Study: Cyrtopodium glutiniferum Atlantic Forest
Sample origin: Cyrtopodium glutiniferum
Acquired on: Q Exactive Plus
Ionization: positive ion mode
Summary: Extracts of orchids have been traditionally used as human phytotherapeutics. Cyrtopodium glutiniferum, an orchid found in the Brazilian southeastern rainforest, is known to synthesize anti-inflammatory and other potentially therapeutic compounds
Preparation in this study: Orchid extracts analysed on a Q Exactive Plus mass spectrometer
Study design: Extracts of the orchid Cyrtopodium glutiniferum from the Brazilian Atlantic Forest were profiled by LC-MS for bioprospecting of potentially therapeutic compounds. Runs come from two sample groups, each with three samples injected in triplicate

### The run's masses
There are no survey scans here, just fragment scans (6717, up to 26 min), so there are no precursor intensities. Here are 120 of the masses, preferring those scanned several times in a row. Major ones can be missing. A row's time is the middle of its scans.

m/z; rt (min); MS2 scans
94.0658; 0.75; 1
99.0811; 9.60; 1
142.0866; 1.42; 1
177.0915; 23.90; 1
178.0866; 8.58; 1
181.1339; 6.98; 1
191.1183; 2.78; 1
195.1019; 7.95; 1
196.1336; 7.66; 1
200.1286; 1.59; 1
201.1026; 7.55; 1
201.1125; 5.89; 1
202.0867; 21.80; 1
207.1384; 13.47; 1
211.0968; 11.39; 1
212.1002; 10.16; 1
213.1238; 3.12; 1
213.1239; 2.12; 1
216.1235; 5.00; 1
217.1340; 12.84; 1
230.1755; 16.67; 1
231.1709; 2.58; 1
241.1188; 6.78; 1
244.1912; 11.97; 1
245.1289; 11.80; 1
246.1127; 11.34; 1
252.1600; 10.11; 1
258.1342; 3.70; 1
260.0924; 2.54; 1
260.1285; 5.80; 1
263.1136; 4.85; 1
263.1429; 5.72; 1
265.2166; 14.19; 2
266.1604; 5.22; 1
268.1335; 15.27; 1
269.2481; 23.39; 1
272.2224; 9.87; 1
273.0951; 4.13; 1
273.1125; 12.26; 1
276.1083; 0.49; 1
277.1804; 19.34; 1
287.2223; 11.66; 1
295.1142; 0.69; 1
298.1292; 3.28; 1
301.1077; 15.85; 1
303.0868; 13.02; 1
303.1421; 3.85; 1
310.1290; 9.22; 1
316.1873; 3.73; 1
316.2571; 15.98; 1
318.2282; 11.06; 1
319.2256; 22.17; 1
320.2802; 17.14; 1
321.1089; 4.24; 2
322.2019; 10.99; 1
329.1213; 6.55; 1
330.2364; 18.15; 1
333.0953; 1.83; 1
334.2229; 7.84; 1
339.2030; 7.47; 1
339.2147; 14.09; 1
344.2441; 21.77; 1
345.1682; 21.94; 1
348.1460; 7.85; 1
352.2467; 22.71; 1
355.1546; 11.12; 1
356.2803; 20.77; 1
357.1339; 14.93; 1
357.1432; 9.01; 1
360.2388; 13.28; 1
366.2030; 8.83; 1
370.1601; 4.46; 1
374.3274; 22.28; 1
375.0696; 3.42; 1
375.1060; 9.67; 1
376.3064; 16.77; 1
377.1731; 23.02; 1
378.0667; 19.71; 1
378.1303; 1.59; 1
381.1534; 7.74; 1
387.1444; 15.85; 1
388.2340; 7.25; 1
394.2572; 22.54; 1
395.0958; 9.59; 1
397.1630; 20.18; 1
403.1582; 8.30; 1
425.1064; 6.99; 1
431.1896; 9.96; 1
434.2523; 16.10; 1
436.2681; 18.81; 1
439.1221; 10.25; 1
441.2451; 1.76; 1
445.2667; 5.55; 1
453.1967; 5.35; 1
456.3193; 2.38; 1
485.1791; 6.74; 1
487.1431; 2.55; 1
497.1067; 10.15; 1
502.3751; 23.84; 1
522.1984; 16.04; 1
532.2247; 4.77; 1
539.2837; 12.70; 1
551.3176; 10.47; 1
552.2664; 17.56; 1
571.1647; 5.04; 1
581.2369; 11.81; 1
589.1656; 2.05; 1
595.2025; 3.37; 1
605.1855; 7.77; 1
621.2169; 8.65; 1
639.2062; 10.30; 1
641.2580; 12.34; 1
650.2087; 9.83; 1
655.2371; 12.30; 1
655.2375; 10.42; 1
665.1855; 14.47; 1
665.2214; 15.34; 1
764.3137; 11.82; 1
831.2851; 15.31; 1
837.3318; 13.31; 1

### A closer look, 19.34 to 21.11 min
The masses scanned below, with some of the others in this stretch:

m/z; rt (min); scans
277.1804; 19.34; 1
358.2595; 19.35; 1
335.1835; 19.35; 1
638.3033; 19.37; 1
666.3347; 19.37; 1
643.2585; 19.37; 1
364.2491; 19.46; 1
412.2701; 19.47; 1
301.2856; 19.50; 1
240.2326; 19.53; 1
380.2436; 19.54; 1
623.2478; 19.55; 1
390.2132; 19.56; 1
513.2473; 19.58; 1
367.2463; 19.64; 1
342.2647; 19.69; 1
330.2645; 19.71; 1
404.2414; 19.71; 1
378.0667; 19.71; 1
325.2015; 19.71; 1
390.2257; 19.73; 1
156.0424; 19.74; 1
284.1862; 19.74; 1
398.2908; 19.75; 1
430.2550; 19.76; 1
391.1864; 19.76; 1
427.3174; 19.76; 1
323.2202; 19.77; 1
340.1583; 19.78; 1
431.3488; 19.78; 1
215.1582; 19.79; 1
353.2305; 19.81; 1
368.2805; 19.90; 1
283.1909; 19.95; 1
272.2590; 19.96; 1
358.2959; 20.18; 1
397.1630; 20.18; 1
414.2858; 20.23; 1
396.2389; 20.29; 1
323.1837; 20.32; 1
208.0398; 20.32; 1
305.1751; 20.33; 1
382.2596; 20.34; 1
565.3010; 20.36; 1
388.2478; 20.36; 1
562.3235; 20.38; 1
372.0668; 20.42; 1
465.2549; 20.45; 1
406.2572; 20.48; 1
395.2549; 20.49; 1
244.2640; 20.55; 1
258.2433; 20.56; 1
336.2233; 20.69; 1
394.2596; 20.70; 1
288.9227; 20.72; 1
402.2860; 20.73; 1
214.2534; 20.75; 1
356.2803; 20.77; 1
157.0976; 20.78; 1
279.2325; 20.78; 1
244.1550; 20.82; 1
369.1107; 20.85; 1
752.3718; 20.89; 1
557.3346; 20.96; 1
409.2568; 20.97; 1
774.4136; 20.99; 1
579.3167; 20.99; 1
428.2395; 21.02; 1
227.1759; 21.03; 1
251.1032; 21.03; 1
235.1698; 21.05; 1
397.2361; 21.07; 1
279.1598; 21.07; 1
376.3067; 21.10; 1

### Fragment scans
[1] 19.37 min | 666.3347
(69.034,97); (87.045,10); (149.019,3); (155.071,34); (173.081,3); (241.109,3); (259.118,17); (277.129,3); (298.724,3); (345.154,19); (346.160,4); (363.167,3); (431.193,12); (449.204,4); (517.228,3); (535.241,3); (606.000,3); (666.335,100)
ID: Ion C30H52NO15+, likely [M+NH4]+ of C30H48O15; structure open. Class: Carboxylic acids and derivatives.
Ranked candidates for C30H48O15 [M+NH4]+:
CCOC(=O)CC(C)OC(=O)CC(C)OC(=O)CC(C)OC(=O)CC(C)OC(=O)CC(C)OC(=O)CC(C)OC(=O)CC(C)O (in silico): 22%
not listed: 78%
Assigned peaks:
m/z 666.335 C30H52NO15+ (precursor)
m/z 431.193 C20H31O10+
m/z 259.118 C12H19O6+
m/z 155.071 C8H11O3+
m/z 87.045 C4H7O2+
m/z 69.034 C4H5O+

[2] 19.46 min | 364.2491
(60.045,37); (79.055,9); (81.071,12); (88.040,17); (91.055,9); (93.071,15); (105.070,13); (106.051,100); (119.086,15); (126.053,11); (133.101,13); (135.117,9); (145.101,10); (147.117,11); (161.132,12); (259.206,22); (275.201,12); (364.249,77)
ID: Ion formula C21H34NO4+; adduct and structure open. Class: Carboxylic acids and derivatives.
Assigned peaks:
m/z 364.249 C21H34NO4+ (precursor)
m/z 259.206 C18H27O+ (C3H7NO3 lost)
m/z 161.132 C12H17+
m/z 147.117 C11H15+
m/z 145.101 C11H13+
m/z 135.117 C10H15+
m/z 133.101 C10H13+
m/z 119.086 C9H11+
m/z 106.051 C3H8NO3+
m/z 105.070 C8H9+
m/z 93.071 C7H9+
m/z 91.055 C7H7+
m/z 88.040 C3H6NO2+
m/z 81.071 C6H9+
m/z 79.055 C6H7+
m/z 60.045 C2H6NO+

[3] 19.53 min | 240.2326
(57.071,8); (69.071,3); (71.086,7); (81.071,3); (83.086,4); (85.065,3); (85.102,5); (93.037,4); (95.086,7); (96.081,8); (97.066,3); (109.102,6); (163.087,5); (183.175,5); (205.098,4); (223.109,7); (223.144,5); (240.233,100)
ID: Ion formula C15H30NO+; adduct and structure open.
Assigned peaks:
m/z 240.233 C15H30NO+ (precursor)
m/z 183.175 C12H23O+ (C3H7N lost)
m/z 109.102 C8H13+ (C7H17NO lost)
m/z 97.066 C6H9O+ (C9H21N lost)
m/z 96.081 C6H10N+ (C9H20O lost)
m/z 95.086 C7H11+ (C8H19NO lost)
m/z 85.102 C6H13+ (C9H17NO lost)
m/z 85.065 C5H9O+ (C10H21N lost)
m/z 83.086 C6H11+ (C9H19NO lost)
m/z 81.071 C6H9+ (C9H21NO lost)
m/z 71.086 C5H11+ (C10H19NO lost)
m/z 69.071 C5H9+ (C10H21NO lost)
m/z 57.071 C4H9+ (C11H21NO lost)

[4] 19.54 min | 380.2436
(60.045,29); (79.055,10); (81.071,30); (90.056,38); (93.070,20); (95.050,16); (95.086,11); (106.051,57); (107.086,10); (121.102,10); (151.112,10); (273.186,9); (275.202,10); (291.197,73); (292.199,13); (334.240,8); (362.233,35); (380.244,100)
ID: Ion formula C21H34NO5+; adduct and structure open.
Assigned peaks:
m/z 380.244 C21H34NO5+ (precursor)
m/z 334.240 C20H32NO3+ (CH2O2 lost)
m/z 291.197 C18H27O3+ (C3H7NO2 lost)
m/z 275.202 C18H27O2+ (C3H7NO3 lost)
m/z 273.186 C18H25O2+ (C3H9NO3 lost)
m/z 151.112 C10H15O+
m/z 121.102 C9H13+
m/z 107.086 C8H11+
m/z 106.051 C3H8NO3+
m/z 95.086 C7H11+
m/z 95.050 C6H7O+
m/z 93.070 C7H9+
m/z 90.056 C3H8NO2+
m/z 81.071 C6H9+
m/z 79.055 C6H7+
m/z 60.045 C2H6NO+

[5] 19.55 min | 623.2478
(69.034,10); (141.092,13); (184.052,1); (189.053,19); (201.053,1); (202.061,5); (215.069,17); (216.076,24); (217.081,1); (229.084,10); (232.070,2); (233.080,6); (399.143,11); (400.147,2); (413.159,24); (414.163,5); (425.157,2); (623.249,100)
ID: Ion C32H40NaO11+, likely [M+Na]+ of C32H40O11; structure open.
Assigned peaks:
m/z 623.249 C32H40NaO11+ (precursor)
m/z 413.159 C21H26NaO7+
m/z 399.143 C20H24NaO7+
m/z 233.080 C11H14NaO4+
m/z 229.084 C12H14NaO3+
m/z 216.076 C11H13NaO3+•
m/z 215.069 C11H12NaO3+
m/z 202.061 C10H11NaO3+•
m/z 201.053 C10H10NaO3+
m/z 189.053 C9H10NaO3+
m/z 141.092 C8H13O2+
m/z 69.034 C4H5O+

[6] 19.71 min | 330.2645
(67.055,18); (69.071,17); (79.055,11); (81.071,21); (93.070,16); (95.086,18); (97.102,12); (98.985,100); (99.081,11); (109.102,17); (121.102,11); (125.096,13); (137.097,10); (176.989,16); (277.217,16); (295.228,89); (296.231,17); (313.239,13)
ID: Ion C18H36NO4+, likely [M+NH4]+ of C18H32O4; structure open.
Assigned peaks:
m/z 313.239 C18H33O4+ (NH3 lost)
m/z 295.228 C18H31O3+ (H2O + NH3 lost)
m/z 277.217 C18H29O2+ (2 H2O + NH3 lost)
m/z 137.097 C9H13O+
m/z 125.096 C8H13O+
m/z 121.102 C9H13+
m/z 109.102 C8H13+
m/z 99.081 C6H11O+
m/z 97.102 C7H13+
m/z 95.086 C7H11+
m/z 93.070 C7H9+
m/z 81.071 C6H9+
m/z 79.055 C6H7+
m/z 69.071 C5H9+
m/z 67.055 C5H7+

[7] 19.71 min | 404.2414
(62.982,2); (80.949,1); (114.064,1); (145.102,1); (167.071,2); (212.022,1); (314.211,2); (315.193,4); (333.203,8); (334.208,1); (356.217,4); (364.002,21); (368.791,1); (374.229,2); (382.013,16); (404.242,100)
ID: Ion formula C21H35NNaO5+; adduct and structure open. A better scan would help confirm this.

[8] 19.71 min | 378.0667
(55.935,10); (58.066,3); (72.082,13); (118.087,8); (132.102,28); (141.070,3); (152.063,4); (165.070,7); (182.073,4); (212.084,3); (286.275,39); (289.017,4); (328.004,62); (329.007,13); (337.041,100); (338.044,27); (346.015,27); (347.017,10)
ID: By mass alone: 132.102 C6H14NO2+, 118.087 C5H12NO2+, 72.082 C4H10N+.

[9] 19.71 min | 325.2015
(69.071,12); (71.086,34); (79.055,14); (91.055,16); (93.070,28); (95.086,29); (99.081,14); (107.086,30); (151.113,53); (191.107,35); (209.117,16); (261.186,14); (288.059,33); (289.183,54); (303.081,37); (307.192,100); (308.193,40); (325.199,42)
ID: Ion C18H29O5+, likely [M+H]+ of C18H28O5; structure open.
Assigned peaks:
m/z 325.199 C18H29O5+ (precursor)
m/z 307.192 C18H27O4+ (H2O lost)
m/z 261.186 C17H25O2+ (CH2O2 + H2O lost)
m/z 191.107 C12H15O2+ (C6H14O3 lost)
m/z 151.113 C10H15O+ (C8H14O4 lost)
m/z 107.086 C8H11+
m/z 99.081 C6H11O+
m/z 95.086 C7H11+
m/z 93.070 C7H9+
m/z 91.055 C7H7+
m/z 79.055 C6H7+
m/z 71.086 C5H11+
m/z 69.071 C5H9+

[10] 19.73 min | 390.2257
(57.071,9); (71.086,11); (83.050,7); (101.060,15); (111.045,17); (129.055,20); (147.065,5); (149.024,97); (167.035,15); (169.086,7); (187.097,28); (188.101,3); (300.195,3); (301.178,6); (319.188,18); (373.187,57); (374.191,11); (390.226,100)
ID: Ranked ion formulas (unconfirmed): C20H33NNaO5+, score 0.10. By mass alone: 149.024 C8H5O3+, 129.055 C6H9O3+, 111.045 C6H7O2+, 101.060 C5H9O2+, 83.050 C5H7O+, 71.086 C5H11+.

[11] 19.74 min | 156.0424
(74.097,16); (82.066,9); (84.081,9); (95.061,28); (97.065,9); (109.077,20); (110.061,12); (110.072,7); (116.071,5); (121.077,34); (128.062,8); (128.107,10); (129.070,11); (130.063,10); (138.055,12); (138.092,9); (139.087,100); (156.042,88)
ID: Tentative composition C5H11KNO2+. This spectrum alone may not be enough to confirm it. Some main peaks are unassigned, so the spectrum may be mixed.

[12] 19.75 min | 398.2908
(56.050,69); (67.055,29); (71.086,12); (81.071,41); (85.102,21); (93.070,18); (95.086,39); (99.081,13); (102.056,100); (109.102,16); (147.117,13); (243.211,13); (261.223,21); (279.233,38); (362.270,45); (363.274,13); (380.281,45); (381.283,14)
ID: Ion C22H40NO5+, likely [M+H]+ of C22H39NO5; structure open. Class: Carboxylic acids and derivatives.
Assigned peaks:
m/z 380.281 C22H38NO4+ (H2O lost)
m/z 362.270 C22H36NO3+ (2 H2O lost)
m/z 279.233 C18H31O2+ (C4H9NO3 lost)
m/z 261.223 C18H29O+ (C4H11NO4 lost)
m/z 147.117 C11H15+
m/z 109.102 C8H13+
m/z 102.056 C4H8NO2+
m/z 99.081 C6H11O+
m/z 95.086 C7H11+
m/z 93.070 C7H9+
m/z 85.102 C6H13+
m/z 81.071 C6H9+
m/z 71.086 C5H11+
m/z 67.055 C5H7+
m/z 56.050 C3H6N+

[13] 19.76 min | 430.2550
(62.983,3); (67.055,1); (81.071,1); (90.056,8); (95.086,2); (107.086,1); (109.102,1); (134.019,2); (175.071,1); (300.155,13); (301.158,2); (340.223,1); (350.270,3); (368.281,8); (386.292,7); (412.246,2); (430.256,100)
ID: Losses from the precursor: H2O to 412.246. By mass alone: 95.086 C7H11+, 90.056 C3H8NO2+, 81.071 C6H9+.

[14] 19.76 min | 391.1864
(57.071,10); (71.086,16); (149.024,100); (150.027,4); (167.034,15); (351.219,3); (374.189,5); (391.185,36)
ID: Tentative composition C18H33KNaO5+. This ion alone may not settle the call.

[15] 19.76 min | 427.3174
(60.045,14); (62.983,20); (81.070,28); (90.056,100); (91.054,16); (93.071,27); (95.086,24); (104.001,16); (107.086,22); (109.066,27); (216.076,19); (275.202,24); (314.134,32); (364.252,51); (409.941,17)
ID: Tentative composition C23H43N2O5+. This ion alone may not settle the call.
Assigned peaks:
m/z 216.076 C8H12N2O5+•
m/z 109.066 C7H9O+
m/z 107.086 C8H11+
m/z 95.086 C7H11+
m/z 93.071 C7H9+
m/z 91.054 C7H7+
m/z 90.056 C3H8NO2+
m/z 81.070 C6H9+
m/z 60.045 C2H6NO+

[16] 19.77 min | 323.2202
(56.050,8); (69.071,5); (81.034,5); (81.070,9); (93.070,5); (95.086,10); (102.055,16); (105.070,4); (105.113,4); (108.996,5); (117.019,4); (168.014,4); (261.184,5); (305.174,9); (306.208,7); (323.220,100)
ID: Tentative composition C17H32NaO4+. This spectrum alone may not be enough to confirm it.

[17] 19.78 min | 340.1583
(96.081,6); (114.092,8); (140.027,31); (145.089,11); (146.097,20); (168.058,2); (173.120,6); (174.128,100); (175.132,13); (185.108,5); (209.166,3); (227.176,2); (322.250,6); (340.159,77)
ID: Ion C20H23ClN3+, likely [M]+ of C20H23ClN3; structure open.
Ranked candidates for C20H23ClN3 [M]+:
CC[N+]1=C(C=NN(C)c2ccc(Cl)cc2)C(C)(C)c2ccccc21: 32%
not listed: 68%
Assigned peaks:
m/z 340.159 C20H23ClN3+ (precursor)
m/z 185.108 C12H13N2+ (C8H10ClN lost)
m/z 174.128 C12H16N+ (C8H7ClN2 lost)
m/z 146.097 C10H12N+ (C10H11ClN2 lost)
m/z 145.089 C10H11N+•
m/z 140.027 C7H7ClN+
m/z 96.081 C6H10N+

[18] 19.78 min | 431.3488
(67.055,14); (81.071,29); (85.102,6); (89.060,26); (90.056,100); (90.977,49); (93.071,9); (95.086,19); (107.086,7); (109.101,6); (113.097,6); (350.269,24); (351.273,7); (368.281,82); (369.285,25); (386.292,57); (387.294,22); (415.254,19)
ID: Losses from the precursor: C2H7N to 386.292. By mass alone: 113.097 C7H13O+, 109.101 C8H13+, 107.086 C8H11+, 95.086 C7H11+, 93.071 C7H9+, 90.056 C3H8NO2+, 89.060 C4H9O2+, 85.102 C6H13+, 81.071 C6H9+, 67.055 C5H7+.

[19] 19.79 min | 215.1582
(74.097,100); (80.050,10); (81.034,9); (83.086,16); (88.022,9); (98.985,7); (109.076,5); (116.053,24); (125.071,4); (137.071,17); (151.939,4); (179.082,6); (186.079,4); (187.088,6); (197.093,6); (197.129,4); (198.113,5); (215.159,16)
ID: Likely 3-cyclohexyl-1,1-diethylthiourea, CCN(CC)C(=S)NC1CCCCC1 (C11H22N2S, [M+H]+). Class: Thioureas.
Ranked candidates for C11H22N2S [M+H]+:
3-cyclohexyl-1,1-diethylthiourea, CCN(CC)C(=S)NC1CCCCC1: 71%
not listed: 29%
Assigned peaks:
m/z 215.159 C11H23N2S+ (precursor)
m/z 116.053 C5H10NS+ (C6H13N lost)
m/z 109.076 C6H9N2+
m/z 88.022 C3H6NS+ (C8H17N lost)
m/z 83.086 C6H11+ (C5H12N2S lost)
m/z 80.050 C5H6N+
m/z 74.097 C4H12N+ (C7H11NS lost)

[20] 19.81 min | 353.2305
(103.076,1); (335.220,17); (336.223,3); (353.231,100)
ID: Tentative composition C18H34NaO5+.
Assigned peaks:
m/z 353.231 C18H34NaO5+ (precursor)
m/z 335.220 C18H32NaO4+ (H2O lost)
m/z 103.076 C5H11O2+

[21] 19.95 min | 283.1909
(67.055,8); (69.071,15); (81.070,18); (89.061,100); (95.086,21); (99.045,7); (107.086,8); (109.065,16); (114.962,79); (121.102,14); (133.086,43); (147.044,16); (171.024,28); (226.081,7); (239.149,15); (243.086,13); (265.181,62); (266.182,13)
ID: Ion C16H27O4+, likely [M+H]+ of C16H26O4; structure open.
Assigned peaks:
m/z 265.181 C16H25O3+ (H2O lost)
m/z 147.044 C9H7O2+
m/z 121.102 C9H13+ (C7H14O4 lost)
m/z 109.065 C7H9O+ (C9H18O3 lost)
m/z 107.086 C8H11+ (C8H16O4 lost)
m/z 99.045 C5H7O2+ (C11H20O2 lost)
m/z 95.086 C7H11+ (C9H16O4 lost)
m/z 81.070 C6H9+
m/z 69.071 C5H9+
m/z 67.055 C5H7+

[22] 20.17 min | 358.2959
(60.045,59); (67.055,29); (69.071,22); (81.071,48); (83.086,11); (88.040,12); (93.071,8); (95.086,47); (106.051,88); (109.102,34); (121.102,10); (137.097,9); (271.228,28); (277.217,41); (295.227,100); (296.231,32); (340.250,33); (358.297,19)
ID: Ion formula C20H40NO4+; adduct and structure open. Class: Carboxylic acids and derivatives.
Assigned peaks:
m/z 358.297 C20H40NO4+ (precursor)
m/z 271.228 C16H31O3+ (C4H9NO lost)
m/z 137.097 C9H13O+
m/z 121.102 C9H13+
m/z 109.102 C8H13+
m/z 106.051 C3H8NO3+
m/z 95.086 C7H11+
m/z 93.071 C7H9+
m/z 88.040 C3H6NO2+
m/z 83.086 C6H11+
m/z 81.071 C6H9+
m/z 69.071 C5H9+
m/z 67.055 C5H7+
m/z 60.045 C2H6NO+

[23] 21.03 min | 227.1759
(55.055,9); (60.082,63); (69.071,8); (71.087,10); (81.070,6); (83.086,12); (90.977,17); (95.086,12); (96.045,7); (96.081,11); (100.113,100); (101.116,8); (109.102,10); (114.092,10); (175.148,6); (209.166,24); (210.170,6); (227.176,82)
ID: Tentative composition C12H23N2O2+.
Assigned peaks:
m/z 227.176 C12H23N2O2+ (precursor)
m/z 209.166 C12H21N2O+ (H2O lost)
m/z 114.092 C6H12NO+ (C6H11NO lost)
m/z 109.102 C8H13+ (C4H10N2O2 lost)
m/z 100.113 C6H14N+ (C6H9NO2 lost)
m/z 96.081 C6H10N+ (C6H13NO2 lost)
m/z 96.045 C5H6NO+ (C7H17NO lost)
m/z 95.086 C7H11+ (C5H12N2O2 lost)
m/z 83.086 C6H11+ (C6H12N2O2 lost)
m/z 81.070 C6H9+ (C6H14N2O2 lost)
m/z 71.087 C5H11+ (C7H12N2O2 lost)
m/z 69.071 C5H9+ (C7H14N2O2 lost)
m/z 60.082 C3H10N+ (C9H13NO2 lost)
m/z 55.055 C4H7+ (C8H16N2O2 lost)

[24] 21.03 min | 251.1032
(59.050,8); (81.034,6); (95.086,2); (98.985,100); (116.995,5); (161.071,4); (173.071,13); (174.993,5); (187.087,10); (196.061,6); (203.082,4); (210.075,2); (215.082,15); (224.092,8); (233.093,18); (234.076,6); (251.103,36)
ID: Tentative composition C12H15N2O4+. Some main peaks are unassigned, so the spectrum may be mixed.

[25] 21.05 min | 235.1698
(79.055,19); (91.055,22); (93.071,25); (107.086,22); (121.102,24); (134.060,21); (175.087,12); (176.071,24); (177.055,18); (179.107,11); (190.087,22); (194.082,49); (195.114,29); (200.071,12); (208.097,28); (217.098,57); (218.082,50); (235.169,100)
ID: Losses from the precursor: C4H8 to 179.107. By mass alone: 121.102 C9H13+, 107.086 C8H11+, 93.071 C7H9+, 91.055 C7H7+, 79.055 C6H7+.

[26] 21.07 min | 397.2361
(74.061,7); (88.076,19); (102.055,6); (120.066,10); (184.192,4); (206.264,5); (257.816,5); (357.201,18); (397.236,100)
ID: Tentative composition C20H38KO5+. This ion alone may not settle the call.

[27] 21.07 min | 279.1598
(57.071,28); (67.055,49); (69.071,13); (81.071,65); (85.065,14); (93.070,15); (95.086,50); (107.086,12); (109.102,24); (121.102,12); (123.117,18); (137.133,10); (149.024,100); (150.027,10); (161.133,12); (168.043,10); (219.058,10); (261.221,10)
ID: Ion C16H23O4+, likely [M+H]+ of C16H22O4; structure open. Class: Benzene and substituted derivatives.
Assigned peaks:
m/z 168.043 C8H8O4+•
m/z 161.133 C12H17+ (C4H6O4 lost)
m/z 149.024 C8H5O3+ (C8H18O lost)
m/z 137.133 C10H17+ (C6H6O4 lost)
m/z 123.117 C9H15+ (C7H8O4 lost)
m/z 121.102 C9H13+ (C7H10O4 lost)
m/z 109.102 C8H13+ (C8H10O4 lost)
m/z 107.086 C8H11+ (C8H12O4 lost)
m/z 95.086 C7H11+ (C9H12O4 lost)
m/z 93.070 C7H9+ (C9H14O4 lost)
m/z 85.065 C5H9O+ (C11H14O3 lost)
m/z 81.071 C6H9+ (C10H14O4 lost)
m/z 69.071 C5H9+
m/z 67.055 C5H7+
m/z 57.071 C4H9+

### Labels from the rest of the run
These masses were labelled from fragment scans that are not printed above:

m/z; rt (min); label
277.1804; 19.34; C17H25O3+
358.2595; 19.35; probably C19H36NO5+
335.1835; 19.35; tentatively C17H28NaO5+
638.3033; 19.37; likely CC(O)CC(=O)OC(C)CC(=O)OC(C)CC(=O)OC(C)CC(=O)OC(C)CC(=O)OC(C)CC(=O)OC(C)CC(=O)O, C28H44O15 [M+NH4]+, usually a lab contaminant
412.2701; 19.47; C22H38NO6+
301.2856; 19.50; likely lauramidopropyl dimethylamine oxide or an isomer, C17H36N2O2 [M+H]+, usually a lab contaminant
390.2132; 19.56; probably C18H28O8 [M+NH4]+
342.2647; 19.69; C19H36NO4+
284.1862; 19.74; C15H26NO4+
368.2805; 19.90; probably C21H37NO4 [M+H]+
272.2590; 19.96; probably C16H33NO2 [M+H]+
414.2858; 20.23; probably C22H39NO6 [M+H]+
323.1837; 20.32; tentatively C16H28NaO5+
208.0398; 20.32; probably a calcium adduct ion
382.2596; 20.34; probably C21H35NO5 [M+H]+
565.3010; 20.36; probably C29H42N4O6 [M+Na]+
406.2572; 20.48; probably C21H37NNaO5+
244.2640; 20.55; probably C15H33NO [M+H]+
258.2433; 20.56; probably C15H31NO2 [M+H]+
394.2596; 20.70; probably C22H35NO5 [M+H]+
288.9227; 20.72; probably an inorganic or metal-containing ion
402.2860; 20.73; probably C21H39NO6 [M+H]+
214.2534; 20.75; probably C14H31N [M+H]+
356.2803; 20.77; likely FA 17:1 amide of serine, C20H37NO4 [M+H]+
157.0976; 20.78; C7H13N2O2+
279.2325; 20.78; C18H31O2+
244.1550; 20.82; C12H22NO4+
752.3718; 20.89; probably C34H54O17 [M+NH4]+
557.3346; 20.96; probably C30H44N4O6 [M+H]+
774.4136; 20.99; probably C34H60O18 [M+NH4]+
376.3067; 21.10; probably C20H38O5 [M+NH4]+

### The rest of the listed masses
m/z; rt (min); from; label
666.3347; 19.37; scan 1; probably C30H48O15 [M+NH4]+
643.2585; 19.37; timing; probably [M+Na]+ of the molecule that gives 638.3033 (C28H44O15), usually a lab contaminant
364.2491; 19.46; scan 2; C21H34NO4+
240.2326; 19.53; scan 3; C15H30NO+
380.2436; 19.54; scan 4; C21H34NO5+
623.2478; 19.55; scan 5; probably C32H40O11 [M+Na]+
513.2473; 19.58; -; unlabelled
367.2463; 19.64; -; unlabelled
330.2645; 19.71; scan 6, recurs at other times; probably C18H32O4 [M+NH4]+ (perhaps background, or a peak's tail)
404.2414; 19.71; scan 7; probably C21H35NNaO5+
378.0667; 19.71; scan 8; unlabelled
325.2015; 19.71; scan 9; probably C18H28O5 [M+H]+
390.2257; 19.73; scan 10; unlabelled
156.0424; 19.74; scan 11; tentatively C5H11KNO2+ (the spectrum may be mixed)
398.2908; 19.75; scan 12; probably C22H39NO5 [M+H]+
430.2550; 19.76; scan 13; unlabelled
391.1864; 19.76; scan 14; tentatively C18H33KNaO5+
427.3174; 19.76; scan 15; tentatively C23H43N2O5+
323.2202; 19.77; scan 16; tentatively C17H32NaO4+
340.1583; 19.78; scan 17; probably C20H23ClN3 [M]+
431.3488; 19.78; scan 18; unlabelled
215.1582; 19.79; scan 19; likely 3-cyclohexyl-1,1-diethylthiourea, C11H22N2S [M+H]+, usually a lab contaminant
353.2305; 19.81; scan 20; tentatively C18H34NaO5+
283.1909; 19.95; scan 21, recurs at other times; probably C16H26O4 [M+H]+ (perhaps background, or a peak's tail)
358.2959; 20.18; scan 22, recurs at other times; C20H40NO4+ (perhaps background, or a peak's tail)
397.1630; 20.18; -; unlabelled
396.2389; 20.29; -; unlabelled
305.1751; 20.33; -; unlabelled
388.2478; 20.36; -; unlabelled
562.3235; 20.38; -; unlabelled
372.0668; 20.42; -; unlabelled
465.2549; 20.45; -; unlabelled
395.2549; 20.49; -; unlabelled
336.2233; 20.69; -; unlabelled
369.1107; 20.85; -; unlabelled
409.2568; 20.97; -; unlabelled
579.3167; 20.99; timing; probably [M+Na]+ of the molecule that gives 557.3346 (C30H44N4O6)
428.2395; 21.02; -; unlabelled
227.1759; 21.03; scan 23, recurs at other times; tentatively C12H23N2O2+ (perhaps background, or a peak's tail)
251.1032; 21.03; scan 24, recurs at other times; tentatively C12H15N2O4+ (the spectrum may be mixed) (perhaps background, or a peak's tail)
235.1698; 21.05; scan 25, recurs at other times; unlabelled (perhaps background, or a peak's tail)
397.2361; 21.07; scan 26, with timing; probably [M+K]+ of the molecule that gives 376.3067 (C20H38O5)
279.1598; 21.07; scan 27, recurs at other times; probably C16H22O4 [M+H]+ (perhaps background, or a peak's tail)

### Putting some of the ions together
- At 19.37 min, 2 masses probably come from one molecule, likely CC(O)CC(=O)OC(C)CC(=O)OC(C)CC(=O)OC(C)CC(=O)OC(C)CC(=O)OC(C)CC(=O)OC(C)CC(=O)O (C28H44O15), usually a lab contaminant: 638.3033 [M+NH4]+ and 643.2585 [M+Na]+.
- At 20.96 min, 2 masses probably come from one molecule, C30H44N4O6: 557.3346 [M+H]+ and 579.3167 [M+Na]+.
- At 21.10 min, 2 masses probably come from one molecule, C20H38O5: 376.3067 [M+NH4]+ and 397.2361 [M+K]+.